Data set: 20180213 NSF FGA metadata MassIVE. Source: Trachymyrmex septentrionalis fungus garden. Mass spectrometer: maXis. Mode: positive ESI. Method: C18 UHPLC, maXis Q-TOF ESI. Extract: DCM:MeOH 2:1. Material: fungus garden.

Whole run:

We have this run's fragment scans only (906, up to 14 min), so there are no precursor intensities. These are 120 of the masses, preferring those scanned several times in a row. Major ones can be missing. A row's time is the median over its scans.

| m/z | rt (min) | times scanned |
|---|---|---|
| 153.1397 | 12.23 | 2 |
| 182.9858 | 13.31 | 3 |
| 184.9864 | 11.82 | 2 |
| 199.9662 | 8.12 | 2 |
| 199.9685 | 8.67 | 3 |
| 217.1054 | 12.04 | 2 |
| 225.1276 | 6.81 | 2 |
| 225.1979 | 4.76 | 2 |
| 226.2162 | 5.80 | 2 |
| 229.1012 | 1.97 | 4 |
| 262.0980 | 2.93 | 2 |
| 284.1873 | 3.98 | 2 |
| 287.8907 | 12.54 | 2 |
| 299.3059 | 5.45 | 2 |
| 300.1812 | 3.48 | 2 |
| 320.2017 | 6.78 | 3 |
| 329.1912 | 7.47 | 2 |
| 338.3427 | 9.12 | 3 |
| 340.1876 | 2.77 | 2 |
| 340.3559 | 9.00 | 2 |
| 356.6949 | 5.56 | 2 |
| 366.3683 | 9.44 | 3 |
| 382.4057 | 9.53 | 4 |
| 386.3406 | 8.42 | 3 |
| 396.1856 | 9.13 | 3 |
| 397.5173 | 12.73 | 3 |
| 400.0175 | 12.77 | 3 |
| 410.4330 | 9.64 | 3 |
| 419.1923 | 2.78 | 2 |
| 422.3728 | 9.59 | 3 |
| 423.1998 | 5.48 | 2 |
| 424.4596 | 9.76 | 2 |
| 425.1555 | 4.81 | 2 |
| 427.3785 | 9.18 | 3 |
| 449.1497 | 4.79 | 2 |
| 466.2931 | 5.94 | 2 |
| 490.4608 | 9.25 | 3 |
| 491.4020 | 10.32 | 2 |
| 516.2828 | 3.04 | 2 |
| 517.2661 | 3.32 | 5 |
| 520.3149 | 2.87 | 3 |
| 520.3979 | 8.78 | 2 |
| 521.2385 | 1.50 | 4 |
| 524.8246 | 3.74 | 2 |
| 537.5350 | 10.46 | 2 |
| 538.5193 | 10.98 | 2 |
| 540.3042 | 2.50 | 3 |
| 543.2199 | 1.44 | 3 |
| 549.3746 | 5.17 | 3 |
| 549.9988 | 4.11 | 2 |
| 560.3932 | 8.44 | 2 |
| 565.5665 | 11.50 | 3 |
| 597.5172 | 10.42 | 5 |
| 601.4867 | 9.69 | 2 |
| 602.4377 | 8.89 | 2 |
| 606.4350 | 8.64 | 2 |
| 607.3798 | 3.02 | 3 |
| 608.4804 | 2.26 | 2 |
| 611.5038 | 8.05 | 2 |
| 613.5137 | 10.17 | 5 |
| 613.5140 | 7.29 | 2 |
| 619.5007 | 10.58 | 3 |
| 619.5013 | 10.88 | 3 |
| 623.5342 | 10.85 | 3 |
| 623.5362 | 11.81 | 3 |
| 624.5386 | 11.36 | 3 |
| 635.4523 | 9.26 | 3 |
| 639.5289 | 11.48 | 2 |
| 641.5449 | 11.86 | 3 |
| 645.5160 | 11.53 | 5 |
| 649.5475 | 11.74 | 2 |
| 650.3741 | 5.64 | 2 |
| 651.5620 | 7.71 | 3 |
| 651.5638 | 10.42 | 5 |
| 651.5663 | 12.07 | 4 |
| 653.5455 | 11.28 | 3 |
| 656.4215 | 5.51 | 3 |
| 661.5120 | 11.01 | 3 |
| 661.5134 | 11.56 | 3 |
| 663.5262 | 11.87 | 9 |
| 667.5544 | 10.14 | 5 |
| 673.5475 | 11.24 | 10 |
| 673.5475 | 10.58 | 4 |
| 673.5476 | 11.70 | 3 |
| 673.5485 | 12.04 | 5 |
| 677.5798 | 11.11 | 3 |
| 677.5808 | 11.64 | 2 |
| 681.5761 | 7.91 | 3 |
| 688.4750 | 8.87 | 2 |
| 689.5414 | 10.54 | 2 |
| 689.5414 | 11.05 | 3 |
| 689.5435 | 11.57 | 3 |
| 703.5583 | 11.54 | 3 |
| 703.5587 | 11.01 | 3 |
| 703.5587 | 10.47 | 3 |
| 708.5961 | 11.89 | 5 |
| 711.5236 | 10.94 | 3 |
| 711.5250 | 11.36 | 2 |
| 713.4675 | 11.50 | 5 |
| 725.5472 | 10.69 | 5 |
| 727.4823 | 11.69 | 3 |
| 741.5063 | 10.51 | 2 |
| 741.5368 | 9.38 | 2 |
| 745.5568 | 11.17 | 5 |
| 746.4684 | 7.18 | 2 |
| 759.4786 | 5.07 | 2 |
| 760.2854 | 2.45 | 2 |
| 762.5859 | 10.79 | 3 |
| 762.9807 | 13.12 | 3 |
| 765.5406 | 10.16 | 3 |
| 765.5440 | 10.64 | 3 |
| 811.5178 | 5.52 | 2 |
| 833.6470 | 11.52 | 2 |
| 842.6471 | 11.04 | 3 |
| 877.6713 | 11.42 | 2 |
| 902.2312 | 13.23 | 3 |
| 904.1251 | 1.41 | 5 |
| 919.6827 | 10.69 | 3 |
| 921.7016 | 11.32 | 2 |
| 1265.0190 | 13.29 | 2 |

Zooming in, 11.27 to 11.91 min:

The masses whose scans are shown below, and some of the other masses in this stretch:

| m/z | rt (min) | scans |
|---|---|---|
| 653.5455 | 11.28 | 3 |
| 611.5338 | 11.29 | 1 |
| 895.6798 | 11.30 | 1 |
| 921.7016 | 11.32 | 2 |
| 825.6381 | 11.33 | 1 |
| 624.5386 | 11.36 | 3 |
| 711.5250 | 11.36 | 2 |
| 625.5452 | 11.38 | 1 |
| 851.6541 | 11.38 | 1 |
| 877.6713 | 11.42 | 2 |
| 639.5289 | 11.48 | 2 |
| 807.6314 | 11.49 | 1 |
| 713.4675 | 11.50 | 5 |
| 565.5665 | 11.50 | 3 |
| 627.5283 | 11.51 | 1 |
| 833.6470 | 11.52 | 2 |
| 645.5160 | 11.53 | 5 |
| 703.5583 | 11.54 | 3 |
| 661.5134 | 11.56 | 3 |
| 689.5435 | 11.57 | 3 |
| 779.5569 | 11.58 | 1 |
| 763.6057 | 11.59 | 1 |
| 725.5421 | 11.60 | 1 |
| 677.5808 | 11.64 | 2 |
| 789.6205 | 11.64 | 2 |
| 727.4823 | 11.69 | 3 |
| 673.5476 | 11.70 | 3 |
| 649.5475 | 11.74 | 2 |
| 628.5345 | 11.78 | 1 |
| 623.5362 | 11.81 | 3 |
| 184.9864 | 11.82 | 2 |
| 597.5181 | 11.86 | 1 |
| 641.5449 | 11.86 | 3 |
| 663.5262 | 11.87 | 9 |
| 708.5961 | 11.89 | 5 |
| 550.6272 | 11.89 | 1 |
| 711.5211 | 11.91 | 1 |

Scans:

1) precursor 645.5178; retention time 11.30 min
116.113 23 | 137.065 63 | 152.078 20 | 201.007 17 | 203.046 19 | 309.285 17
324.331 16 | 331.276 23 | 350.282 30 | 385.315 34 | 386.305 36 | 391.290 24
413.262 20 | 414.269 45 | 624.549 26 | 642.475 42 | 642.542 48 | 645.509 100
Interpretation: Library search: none. Formula: undetermined.

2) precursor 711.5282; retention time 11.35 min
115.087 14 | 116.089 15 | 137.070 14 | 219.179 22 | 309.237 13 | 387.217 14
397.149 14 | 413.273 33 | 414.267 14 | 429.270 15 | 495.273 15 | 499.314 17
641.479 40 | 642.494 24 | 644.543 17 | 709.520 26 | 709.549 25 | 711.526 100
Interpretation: Ion formula probably C43H76KO5+. Another ion of the same compound would help confirm this. Much of the strong signal is not assigned to this ion.

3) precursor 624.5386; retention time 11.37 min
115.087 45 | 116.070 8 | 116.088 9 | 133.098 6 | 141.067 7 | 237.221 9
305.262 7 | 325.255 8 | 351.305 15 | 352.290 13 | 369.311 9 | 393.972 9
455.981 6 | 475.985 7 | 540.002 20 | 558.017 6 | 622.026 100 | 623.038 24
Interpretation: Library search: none. Formula: undetermined. By mass alone: 116.070 C5H10NO2+, 115.087 C5H11N2O+.

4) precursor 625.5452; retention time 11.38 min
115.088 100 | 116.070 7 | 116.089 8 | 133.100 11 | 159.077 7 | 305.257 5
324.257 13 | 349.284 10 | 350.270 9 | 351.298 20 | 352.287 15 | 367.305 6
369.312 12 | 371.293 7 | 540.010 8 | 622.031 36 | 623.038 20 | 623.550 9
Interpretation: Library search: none. Formula: undetermined. By mass alone: 116.070 C5H10NO2+.

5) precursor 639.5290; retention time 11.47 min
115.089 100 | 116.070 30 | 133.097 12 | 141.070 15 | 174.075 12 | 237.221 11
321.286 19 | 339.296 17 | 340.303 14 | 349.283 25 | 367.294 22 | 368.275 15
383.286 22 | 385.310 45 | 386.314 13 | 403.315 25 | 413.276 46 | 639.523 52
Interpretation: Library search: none. Formula: undetermined. By mass alone: 141.070 C11H9+, 116.070 C5H10NO2+.

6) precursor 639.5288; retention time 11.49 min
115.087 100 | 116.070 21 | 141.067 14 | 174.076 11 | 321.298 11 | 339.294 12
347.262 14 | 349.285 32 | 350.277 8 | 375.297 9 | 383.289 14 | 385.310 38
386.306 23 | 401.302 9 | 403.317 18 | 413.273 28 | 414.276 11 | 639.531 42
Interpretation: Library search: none. Candidate ion formulas, none certain: C38H67N6O2+, score 0.08. By mass alone: 116.070 C5H10NO2+, 115.087 C5H11N2O+.

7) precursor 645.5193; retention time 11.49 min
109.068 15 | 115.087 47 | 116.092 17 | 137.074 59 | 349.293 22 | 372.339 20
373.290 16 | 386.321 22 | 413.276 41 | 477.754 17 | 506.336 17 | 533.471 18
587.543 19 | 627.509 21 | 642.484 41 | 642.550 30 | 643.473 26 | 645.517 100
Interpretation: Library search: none. Formula: undetermined. Precursor loses H2O to 627.509. By mass alone: 115.087 C5H11N2O+.

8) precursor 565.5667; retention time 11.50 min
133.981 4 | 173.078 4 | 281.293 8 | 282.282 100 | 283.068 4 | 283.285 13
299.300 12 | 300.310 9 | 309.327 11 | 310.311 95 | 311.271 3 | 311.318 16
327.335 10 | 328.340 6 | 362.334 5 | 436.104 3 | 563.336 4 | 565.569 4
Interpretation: Ion formula C36H73N2O2+; adduct and structure open. (p = 0.98). Likely class: Fatty Acyls. This scan alone may not settle the call.
Peaks:
m/z 281.293 C18H37N2+
m/z 309.327 C20H41N2+
m/z 310.311 C20H40NO+
m/z 327.335 C20H43N2O+
m/z 565.569 precursor

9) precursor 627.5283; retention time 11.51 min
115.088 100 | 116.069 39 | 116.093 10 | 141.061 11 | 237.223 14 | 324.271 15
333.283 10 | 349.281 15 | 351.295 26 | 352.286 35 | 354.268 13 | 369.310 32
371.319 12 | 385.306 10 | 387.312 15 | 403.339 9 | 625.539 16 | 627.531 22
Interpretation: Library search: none. Formula: undetermined. By mass alone: 116.069 C5H10NO2+.

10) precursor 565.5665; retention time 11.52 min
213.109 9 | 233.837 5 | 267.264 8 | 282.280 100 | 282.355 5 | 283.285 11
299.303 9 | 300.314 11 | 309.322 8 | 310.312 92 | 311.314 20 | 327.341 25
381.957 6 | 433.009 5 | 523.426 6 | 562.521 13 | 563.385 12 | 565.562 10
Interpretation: Ion formula C36H73N2O2+; adduct and structure open. This scan alone may not settle the call.

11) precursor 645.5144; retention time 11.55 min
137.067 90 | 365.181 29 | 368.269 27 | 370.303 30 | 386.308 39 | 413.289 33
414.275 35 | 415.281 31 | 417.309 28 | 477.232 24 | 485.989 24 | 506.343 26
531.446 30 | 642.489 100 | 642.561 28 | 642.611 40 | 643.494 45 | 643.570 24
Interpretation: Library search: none. Candidate ion formulas, none certain: C34H69N4O7+, score 0.18.

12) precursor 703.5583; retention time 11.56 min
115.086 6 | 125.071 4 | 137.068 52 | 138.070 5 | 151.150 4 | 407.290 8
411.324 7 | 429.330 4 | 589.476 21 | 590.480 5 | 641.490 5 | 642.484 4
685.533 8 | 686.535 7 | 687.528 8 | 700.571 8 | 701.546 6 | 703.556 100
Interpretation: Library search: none. Formula: undetermined. Precursor loses NH3 to 686.535. By mass alone: 115.086 C5H11N2O+.

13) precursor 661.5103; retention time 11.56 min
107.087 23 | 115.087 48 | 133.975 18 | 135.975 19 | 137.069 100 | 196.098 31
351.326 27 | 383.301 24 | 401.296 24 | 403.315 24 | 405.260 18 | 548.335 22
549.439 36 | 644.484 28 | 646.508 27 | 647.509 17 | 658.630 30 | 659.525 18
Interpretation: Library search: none. Formula: undetermined. Precursor loses NH3 to 644.484. By mass alone: 115.087 C5H11N2O+.

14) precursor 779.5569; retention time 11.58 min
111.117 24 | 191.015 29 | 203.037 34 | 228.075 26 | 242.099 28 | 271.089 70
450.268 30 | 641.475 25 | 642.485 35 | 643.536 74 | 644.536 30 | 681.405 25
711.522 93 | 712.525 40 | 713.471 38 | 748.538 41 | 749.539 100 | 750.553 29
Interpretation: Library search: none. Formula: undetermined. By mass alone: 111.117 C8H15+.

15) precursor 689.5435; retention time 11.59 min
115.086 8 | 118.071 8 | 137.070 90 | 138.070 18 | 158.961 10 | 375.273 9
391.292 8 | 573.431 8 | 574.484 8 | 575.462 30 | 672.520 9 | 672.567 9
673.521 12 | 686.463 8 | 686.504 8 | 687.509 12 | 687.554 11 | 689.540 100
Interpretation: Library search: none. Candidate ion formulas, none certain: C38H77N2O6S+, score 0.10. Precursor loses NH3 to 672.520. By mass alone: 115.086 C5H11N2O+.

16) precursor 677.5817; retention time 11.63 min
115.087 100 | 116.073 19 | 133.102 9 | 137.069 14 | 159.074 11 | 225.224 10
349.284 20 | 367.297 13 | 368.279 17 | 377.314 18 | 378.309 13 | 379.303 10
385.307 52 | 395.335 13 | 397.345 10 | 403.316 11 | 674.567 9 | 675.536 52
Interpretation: Ion formula probably C41H77N2O5+. (p = 0.61).
Peaks:
m/z 115.087 C5H11N2O+
m/z 349.284 C21H37N2O2+
m/z 368.279 C21H38NO4+
m/z 377.314 C23H41N2O2+
m/z 385.307 C21H41N2O4+

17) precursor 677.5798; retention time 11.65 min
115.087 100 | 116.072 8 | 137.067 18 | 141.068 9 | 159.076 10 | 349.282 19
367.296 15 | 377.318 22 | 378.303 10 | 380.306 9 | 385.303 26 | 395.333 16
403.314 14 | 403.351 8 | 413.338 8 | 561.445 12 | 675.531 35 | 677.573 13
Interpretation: Ion formula probably C41H77N2O5+. (p = 0.61).
Peaks:
m/z 115.087 C5H11N2O+
m/z 116.072 C5H10NO2+
m/z 159.076 C6H11N2O3+
m/z 377.318 C23H41N2O2+
m/z 385.303 C21H41N2O4+
m/z 403.314 C21H43N2O5+
m/z 403.351 C22H47N2O4+
m/z 413.338 C23H45N2O4+

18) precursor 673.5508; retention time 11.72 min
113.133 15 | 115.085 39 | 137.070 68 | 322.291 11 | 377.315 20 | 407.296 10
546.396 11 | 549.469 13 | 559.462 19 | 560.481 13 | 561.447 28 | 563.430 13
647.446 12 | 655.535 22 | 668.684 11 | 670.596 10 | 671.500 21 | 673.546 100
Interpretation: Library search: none. Formula: undetermined. By mass alone: 113.133 C8H17+.

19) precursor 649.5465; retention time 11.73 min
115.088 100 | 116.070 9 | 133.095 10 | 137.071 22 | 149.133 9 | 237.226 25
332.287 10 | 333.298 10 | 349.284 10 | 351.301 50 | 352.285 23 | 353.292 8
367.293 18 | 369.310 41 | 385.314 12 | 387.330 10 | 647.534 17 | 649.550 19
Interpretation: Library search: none. Formula: undetermined. By mass alone: 149.133 C11H17+, 116.070 C5H10NO2+.

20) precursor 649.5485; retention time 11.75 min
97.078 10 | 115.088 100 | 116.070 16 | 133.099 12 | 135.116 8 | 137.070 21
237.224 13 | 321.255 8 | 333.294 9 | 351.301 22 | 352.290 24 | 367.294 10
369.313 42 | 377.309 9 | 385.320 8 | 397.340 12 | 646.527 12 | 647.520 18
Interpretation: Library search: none. Formula: undetermined. By mass alone: 135.116 C10H15+, 116.070 C5H10NO2+.

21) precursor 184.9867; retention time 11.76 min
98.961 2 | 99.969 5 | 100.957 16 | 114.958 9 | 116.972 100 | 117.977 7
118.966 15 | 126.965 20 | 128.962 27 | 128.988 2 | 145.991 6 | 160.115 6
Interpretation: Reads as inorganic or metal-containing ion. (p = 0.80)

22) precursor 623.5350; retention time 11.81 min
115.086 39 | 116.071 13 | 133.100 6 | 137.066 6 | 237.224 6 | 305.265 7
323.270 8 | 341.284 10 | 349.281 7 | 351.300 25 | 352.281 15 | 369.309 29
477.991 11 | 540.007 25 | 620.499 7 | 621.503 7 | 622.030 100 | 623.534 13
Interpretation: Ion formula probably C37H71N2O5+.

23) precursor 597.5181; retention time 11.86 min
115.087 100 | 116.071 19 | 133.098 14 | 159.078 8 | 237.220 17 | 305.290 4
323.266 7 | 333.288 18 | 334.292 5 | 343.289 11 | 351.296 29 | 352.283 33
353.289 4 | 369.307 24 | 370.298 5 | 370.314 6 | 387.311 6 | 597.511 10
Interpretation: C35H69N2O5+; most likely C35H68N2O5 as [M+H]+. No structure assigned. (p = 0.97). Likely class: Carboxylic acids and derivatives.
Structure candidates for C35H68N2O5 [M+H]+, most likely first:
CCCCCCCCCCCCCC(=O)OC(CCCCCCCCCCCCC)CC(=O)NC(CCCN)C(=O)O (in silico): 0.16
none of these: 0.84
Peaks:
m/z 115.087 C5H11N2O+
m/z 116.071 C5H10NO2+
m/z 133.098 C5H13N2O2+
m/z 237.220 C16H29O+
m/z 323.266 C19H35N2O2+
m/z 352.283 C21H38NO3+
m/z 387.311 C22H43O5+

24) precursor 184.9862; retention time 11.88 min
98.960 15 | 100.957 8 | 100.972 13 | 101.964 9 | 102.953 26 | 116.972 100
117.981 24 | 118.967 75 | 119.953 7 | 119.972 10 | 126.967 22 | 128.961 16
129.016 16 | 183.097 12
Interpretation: Reads as inorganic or metal-containing ion. (p = 0.80)

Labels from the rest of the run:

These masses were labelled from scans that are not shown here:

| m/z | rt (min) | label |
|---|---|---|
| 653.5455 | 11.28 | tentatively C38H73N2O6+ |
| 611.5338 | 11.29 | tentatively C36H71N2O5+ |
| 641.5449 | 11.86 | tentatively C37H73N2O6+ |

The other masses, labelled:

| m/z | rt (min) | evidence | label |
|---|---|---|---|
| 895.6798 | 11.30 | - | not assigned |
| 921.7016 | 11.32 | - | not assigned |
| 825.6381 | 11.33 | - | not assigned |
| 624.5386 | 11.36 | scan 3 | not assigned |
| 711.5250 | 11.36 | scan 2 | tentatively C43H76KO5+ (the spectrum may be mixed) |
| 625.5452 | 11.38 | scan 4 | not assigned |
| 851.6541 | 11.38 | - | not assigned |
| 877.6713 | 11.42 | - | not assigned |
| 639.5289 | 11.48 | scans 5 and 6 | not assigned |
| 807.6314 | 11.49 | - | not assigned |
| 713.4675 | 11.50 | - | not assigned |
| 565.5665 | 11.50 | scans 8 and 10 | probably C36H73N2O2+ |
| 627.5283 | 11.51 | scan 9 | not assigned |
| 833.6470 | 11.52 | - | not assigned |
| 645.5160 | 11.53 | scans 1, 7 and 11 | not assigned |
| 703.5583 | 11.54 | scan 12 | not assigned |
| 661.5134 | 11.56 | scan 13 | not assigned |
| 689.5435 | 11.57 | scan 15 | not assigned |
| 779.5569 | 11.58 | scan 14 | not assigned |
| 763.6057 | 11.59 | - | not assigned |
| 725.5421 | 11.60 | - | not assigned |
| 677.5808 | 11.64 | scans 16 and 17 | tentatively C41H77N2O5+ |
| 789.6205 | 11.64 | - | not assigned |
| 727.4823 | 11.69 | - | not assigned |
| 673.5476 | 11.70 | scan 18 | not assigned |
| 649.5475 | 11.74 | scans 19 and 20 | not assigned |
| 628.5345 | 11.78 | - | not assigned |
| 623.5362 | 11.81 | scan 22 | tentatively C37H71N2O5+ |
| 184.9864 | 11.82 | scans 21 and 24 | probably an inorganic or metal-containing ion |
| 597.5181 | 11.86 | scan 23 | probably C35H68N2O5 [M+H]+ |
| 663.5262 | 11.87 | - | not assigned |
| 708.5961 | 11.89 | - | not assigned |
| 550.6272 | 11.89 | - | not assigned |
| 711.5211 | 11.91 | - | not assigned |